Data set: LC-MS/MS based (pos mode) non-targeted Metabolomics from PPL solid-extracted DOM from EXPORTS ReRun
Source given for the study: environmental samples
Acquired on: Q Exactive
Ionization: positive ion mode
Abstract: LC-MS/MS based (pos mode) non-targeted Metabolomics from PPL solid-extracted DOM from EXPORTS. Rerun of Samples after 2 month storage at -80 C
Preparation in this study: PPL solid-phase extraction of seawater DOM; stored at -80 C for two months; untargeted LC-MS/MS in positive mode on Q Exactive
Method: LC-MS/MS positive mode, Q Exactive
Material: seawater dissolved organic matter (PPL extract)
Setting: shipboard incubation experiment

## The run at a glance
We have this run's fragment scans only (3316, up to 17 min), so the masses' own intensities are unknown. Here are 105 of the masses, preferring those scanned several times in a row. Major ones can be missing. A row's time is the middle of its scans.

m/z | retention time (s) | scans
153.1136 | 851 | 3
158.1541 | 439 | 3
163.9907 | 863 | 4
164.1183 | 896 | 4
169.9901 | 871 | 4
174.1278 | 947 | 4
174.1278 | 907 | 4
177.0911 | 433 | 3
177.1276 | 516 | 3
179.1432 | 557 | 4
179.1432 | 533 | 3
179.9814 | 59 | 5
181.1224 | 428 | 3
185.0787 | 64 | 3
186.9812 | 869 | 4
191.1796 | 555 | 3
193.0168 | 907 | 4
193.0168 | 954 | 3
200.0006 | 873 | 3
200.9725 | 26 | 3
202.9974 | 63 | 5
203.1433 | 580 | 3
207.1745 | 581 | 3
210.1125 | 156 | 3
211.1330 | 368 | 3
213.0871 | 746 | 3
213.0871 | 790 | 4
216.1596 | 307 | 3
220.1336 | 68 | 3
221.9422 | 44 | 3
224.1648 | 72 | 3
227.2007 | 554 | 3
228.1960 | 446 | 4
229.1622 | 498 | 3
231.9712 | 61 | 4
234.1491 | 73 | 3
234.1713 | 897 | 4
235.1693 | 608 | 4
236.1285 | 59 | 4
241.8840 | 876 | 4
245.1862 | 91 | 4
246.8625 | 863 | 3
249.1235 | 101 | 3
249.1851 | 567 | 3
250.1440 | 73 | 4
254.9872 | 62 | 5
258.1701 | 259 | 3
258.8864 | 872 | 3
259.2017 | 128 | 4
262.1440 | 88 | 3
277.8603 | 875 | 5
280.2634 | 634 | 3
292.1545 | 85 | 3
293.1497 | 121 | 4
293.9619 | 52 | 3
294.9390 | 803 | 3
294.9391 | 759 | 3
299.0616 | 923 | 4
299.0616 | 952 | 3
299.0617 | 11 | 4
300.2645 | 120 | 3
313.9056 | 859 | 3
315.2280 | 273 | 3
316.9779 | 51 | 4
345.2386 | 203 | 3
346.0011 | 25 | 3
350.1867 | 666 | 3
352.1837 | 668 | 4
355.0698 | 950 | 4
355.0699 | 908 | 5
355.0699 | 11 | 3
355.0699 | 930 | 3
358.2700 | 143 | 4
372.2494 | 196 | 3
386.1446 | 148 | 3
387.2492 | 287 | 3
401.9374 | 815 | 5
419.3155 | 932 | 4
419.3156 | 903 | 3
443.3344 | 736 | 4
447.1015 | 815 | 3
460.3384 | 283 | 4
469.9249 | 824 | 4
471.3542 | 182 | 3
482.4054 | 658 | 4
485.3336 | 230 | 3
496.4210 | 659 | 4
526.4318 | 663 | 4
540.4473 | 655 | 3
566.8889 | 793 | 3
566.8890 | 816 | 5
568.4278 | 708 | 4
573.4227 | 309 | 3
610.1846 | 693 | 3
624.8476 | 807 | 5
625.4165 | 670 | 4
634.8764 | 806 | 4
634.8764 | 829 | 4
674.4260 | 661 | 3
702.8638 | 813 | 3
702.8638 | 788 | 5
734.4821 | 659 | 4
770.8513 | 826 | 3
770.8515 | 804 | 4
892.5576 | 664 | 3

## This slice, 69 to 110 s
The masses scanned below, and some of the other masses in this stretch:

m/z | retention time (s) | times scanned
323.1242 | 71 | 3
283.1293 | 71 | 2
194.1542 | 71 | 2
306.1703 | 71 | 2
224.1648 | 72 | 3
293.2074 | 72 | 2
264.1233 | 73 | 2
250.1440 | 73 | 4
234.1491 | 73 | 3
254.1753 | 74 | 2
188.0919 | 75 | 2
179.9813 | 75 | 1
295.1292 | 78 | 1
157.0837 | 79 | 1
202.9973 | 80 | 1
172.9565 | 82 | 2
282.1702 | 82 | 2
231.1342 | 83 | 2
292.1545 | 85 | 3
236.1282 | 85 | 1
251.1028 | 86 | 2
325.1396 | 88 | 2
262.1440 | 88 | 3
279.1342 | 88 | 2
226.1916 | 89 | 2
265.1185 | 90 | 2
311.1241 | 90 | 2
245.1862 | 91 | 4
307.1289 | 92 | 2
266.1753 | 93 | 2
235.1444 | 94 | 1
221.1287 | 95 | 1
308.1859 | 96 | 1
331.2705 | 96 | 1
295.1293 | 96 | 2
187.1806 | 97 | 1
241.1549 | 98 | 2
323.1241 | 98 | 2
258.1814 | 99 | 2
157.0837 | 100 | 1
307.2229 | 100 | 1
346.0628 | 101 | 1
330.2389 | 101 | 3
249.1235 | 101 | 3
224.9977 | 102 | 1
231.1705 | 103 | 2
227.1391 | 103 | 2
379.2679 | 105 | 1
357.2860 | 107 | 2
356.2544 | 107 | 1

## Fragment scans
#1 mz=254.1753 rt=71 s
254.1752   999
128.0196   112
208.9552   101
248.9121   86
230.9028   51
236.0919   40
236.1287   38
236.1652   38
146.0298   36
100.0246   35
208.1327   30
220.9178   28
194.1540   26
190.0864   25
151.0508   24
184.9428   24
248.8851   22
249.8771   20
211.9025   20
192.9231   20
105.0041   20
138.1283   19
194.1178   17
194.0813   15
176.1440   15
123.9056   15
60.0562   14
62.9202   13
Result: The ion is C14H24NO3+. This scan alone may not settle the call.

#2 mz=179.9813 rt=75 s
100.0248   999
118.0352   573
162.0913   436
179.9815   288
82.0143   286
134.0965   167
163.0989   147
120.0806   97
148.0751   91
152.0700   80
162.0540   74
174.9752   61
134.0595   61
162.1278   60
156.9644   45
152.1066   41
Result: Neutral losses: SO3 to 100.0248.

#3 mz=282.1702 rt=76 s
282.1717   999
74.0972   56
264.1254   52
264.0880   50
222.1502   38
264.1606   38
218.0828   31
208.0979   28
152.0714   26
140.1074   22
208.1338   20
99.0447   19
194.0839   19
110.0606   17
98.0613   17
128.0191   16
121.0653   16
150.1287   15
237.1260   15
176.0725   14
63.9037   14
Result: Ion C15H24NO4+, likely [M+H]+ of C15H23NO4; structure open.
Candidates for C15H23NO4 [M+H]+, with the chance of each:
- ethyl 4-[bis(2-hydroxypropyl)amino]benzoate, CCOC(=O)c1ccc(N(CC(C)O)CC(C)O)cc1 (0.05)
- 11-azaartemisinin, CC1CCC2C(C)C(O)=NC3OC4(C)CCC1C32OO4 (0.05)
- something else (0.90)
Assigned peaks:
- 74.0972 C4H12N+
- 98.0613 C5H8NO+
- 99.0447 C5H7O2+
- 110.0606 C6H8NO+
- 121.0653 C8H9O+
- 140.1074 C8H14NO+
- 150.1287 C10H16N+
- 152.0714 C8H10NO2+
- 208.0979 C11H14NO3+ (C4H10O lost)
- 208.1338 C12H18NO2+ (C3H6O2 lost)
- 222.1502 C13H20NO2+ (C2H4O2 lost)
- 264.1606 C15H22NO3+ (H2O lost)
- 282.1717 C15H24NO4+ (precursor)

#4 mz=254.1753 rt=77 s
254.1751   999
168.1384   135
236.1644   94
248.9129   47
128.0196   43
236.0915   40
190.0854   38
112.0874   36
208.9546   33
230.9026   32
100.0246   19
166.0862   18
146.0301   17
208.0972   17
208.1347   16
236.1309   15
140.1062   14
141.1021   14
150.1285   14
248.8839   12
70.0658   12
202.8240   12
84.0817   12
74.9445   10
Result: Best ion formula, uncertain: C14H24NO3+. This scan alone may not settle the call.

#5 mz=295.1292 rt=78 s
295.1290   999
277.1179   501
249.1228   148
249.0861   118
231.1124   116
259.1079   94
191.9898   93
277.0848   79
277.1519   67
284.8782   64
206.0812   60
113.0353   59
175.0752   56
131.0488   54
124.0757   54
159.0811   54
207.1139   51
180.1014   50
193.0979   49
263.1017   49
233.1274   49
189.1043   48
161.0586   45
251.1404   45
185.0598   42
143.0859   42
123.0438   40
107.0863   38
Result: Ion C14H19N2O5+, likely [M+H]+ of C14H18N2O5; structure open.

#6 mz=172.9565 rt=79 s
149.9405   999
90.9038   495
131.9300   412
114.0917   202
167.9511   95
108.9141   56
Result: Probably not a sample metabolite as such: iron adduct ion, FeC4H6N2Cl+.

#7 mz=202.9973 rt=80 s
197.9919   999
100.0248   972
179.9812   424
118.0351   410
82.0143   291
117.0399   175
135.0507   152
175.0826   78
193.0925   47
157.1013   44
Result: Probably not a sample metabolite as such: magnesium adduct ion, MgC4H7N2O4S+.

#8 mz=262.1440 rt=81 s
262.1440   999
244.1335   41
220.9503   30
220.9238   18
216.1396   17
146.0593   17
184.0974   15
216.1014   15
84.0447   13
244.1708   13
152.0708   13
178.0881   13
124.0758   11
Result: Ion C15H20NO3+, likely [M+H]+ of C15H19NO3; structure open.
Assigned peaks:
- 84.0447 C4H6NO+
- 124.0758 C7H10NO+
- 152.0708 C8H10NO2+
- 184.0974 C9H14NO3+ (C6H6 lost)
- 216.1396 C14H18NO+ (CH2O2 lost)
- 244.1335 C15H18NO2+ (H2O lost)
- 262.1440 C15H20NO3+ (precursor)

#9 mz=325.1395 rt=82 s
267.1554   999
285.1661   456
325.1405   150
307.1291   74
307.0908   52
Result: Best ion formula, uncertain: C15H21N2O6+. This scan alone may not settle the call. Much of the strong signal is not assigned to this ion.

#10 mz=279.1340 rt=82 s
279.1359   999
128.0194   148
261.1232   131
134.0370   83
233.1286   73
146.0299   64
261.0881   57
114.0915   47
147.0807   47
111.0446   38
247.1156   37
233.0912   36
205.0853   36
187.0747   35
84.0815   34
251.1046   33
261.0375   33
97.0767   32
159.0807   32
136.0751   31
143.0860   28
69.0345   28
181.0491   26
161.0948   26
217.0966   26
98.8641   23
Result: Best ion formula, uncertain: C14H19N2O4+. This scan alone may not settle the call.

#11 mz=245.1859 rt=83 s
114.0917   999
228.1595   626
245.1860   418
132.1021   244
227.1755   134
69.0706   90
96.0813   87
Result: [M+H]+ of C12H24N2O3; best candidate, uncertain: N-(6-aminohexanoyl)-6-aminohexanoic acid, NCCCCCC(=O)NCCCCCC(=O)O. Class: Fatty Acyls.
Candidates for C12H24N2O3 [M+H]+, with the chance of each:
- N-(6-aminohexanoyl)-6-aminohexanoic acid, NCCCCCC(=O)NCCCCCC(=O)O (0.59)
- something else (0.41)
Assigned peaks:
- 69.0706 C5H9+
- 96.0813 C6H10N+
- 114.0917 C6H12NO+
- 132.1021 C6H14NO2+
- 227.1755 C12H23N2O2+ (H2O lost)
- 228.1595 C12H22NO3+ (NH3 lost)
- 245.1860 C12H25N2O3+ (precursor)

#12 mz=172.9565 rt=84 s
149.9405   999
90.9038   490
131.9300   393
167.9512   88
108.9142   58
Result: Reads as inorganic or metal-containing ion.

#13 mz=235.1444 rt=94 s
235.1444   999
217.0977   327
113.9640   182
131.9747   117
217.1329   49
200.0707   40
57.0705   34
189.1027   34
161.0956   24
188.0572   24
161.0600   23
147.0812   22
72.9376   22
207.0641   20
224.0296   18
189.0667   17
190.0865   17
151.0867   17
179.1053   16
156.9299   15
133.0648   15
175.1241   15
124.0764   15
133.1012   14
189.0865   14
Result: Best ion formula, uncertain: C13H19N2O2+. This ion alone may not settle the call.

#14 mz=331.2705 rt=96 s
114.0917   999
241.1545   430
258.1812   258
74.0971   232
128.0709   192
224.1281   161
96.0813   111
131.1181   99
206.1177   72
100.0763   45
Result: Best ion formula, uncertain: C16H35N4O3+. This ion alone may not settle the call.
Assigned peaks:
- 74.0971 C4H12N+
- 96.0813 C6H10N+
- 100.0763 C5H10NO+
- 114.0917 C6H12NO+
- 128.0709 C6H10NO2+
- 131.1181 C6H15N2O+
- 258.1812 C12H24N3O3+ (C4H11N lost)

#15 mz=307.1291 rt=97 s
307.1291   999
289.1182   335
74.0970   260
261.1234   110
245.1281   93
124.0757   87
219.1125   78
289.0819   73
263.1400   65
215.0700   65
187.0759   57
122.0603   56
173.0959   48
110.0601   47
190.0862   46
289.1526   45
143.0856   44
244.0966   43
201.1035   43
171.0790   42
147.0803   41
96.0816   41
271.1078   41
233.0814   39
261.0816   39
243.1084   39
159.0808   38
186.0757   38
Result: Best ion formula, uncertain: C15H19N2O5+.
Assigned peaks:
- 74.0970 C4H12N+
- 96.0816 C6H10N+
- 110.0601 C6H8NO+
- 122.0603 C7H8NO+
- 124.0757 C7H10NO+
- 143.0856 C11H11+
- 147.0803 C10H11O+
- 159.0808 C11H11O+
- 173.0959 C12H13O+
- 186.0757 C8H12NO4+
- 187.0759 C12H11O2+
- 190.0862 C11H12NO2+
- 201.1035 C12H13N2O+
- 215.0700 C13H11O3+ (C2H8N2O2 lost)
- 233.0814 C13H13O4+ (C2H6N2O lost)
- 244.0966 C14H14NO3+ (CH5NO2 lost)
- 261.1234 C14H17N2O3+ (CH2O2 lost)
- 263.1400 C14H19N2O3+ (CO2 lost)
- 271.1078 C15H15N2O3+ (2 H2O lost)
- 307.1291 C15H19N2O5+ (precursor)

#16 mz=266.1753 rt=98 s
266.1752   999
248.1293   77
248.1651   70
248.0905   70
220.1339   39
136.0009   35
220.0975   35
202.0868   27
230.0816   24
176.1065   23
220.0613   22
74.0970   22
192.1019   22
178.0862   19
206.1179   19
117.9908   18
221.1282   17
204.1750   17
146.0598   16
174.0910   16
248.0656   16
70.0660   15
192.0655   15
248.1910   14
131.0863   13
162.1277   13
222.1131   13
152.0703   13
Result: Ion C15H24NO3+, likely [M+H]+ of C15H23NO3; structure open.

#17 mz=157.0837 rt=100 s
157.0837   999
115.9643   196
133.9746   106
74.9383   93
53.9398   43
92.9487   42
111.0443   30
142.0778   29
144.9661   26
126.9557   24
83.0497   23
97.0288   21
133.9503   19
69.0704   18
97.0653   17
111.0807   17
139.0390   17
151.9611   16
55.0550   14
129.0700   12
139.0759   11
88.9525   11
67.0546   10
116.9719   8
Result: Fragments with one fitting formula: 111.0443 C6H7O2+, 97.0288 C5H5O2+, 83.0497 C5H7O+.

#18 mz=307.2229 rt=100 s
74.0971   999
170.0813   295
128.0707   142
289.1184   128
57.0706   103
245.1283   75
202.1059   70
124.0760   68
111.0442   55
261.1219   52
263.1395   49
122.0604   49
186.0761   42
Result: Fragments with one fitting formula: 74.0971 C4H12N+. Formula candidates: C14H31N2O5+, score 0.08.

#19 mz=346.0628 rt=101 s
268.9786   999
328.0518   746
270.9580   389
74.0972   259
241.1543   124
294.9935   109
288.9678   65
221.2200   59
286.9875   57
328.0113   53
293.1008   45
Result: Reads as metal adduct ion.

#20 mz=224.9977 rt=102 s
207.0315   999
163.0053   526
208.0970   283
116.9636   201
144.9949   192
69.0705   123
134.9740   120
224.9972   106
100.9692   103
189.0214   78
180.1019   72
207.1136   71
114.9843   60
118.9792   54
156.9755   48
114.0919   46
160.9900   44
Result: Probably not a sample metabolite as such: iron adduct ion, FeC6H14O3Cl+.

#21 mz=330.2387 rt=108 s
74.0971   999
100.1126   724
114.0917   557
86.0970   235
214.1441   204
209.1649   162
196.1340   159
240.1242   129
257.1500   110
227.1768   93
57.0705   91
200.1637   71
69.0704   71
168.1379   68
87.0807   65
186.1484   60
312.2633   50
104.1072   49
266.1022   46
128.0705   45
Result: Best ion formula, uncertain: C16H32N3O4+.
Assigned peaks:
- 57.0705 C4H9+
- 69.0704 C5H9+
- 74.0971 C4H12N+
- 86.0970 C5H12N+
- 87.0807 C5H11O+
- 100.1126 C6H14N+
- 104.1072 C5H14NO+
- 114.0917 C6H12NO+
- 128.0705 C6H10NO2+
- 168.1379 C10H18NO+
- 196.1340 C11H18NO2+
- 209.1649 C12H21N2O+
- 214.1441 C11H20NO3+
- 227.1768 C12H23N2O2+
- 257.1500 C12H21N2O4+ (C4H11N lost)

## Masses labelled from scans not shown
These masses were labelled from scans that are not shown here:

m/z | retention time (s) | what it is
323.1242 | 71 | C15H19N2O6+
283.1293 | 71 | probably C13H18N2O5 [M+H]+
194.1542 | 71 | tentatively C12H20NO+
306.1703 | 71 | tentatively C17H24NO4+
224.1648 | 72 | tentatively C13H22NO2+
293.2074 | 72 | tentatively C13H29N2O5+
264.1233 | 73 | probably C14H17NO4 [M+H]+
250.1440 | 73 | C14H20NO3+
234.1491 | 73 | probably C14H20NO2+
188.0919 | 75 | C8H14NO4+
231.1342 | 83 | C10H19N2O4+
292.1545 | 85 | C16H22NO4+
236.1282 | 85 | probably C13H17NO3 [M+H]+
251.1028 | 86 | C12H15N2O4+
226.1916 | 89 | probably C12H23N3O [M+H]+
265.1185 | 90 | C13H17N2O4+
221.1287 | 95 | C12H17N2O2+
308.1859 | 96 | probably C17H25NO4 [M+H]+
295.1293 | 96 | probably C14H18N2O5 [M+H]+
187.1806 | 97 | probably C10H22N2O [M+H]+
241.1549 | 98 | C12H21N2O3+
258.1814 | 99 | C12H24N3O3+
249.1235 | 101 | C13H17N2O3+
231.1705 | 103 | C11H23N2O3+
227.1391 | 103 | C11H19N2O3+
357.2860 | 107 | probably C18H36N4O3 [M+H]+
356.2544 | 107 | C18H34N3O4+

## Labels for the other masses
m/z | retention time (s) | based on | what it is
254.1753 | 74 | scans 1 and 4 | probably C14H24NO3+
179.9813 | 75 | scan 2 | unlabelled
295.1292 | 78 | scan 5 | probably C14H18N2O5 [M+H]+
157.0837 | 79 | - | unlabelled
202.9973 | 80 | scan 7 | probably a magnesium adduct ion
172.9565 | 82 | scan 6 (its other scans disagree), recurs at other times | probably an iron adduct ion (perhaps background, or a peak's tail)
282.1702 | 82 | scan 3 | probably C15H23NO4 [M+H]+
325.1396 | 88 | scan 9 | tentatively C15H21N2O6+ (the spectrum may be mixed)
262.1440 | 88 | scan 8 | probably C15H19NO3 [M+H]+
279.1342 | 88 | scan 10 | tentatively C14H19N2O4+
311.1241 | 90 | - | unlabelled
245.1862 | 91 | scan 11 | tentatively N-(6-aminohexanoyl)-6-aminohexanoic acid, C12H24N2O3 [M+H]+, usually a lab contaminant
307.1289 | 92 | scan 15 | tentatively C15H19N2O5+
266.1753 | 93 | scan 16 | probably C15H23NO3 [M+H]+
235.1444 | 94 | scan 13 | tentatively C13H19N2O2+
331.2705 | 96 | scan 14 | tentatively C16H35N4O3+
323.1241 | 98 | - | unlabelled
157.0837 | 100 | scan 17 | unlabelled
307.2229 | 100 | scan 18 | unlabelled
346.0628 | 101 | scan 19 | probably a metal adduct ion
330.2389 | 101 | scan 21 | tentatively C16H32N3O4+
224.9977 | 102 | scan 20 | probably an iron adduct ion
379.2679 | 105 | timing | probably [M+Na]+ of the molecule that gives 357.2860 (C18H36N4O3)

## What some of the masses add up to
- At 107 s, 2 masses probably come from one molecule, C18H36N4O3: 357.2860 [M+H]+ and 379.2679 [M+Na]+.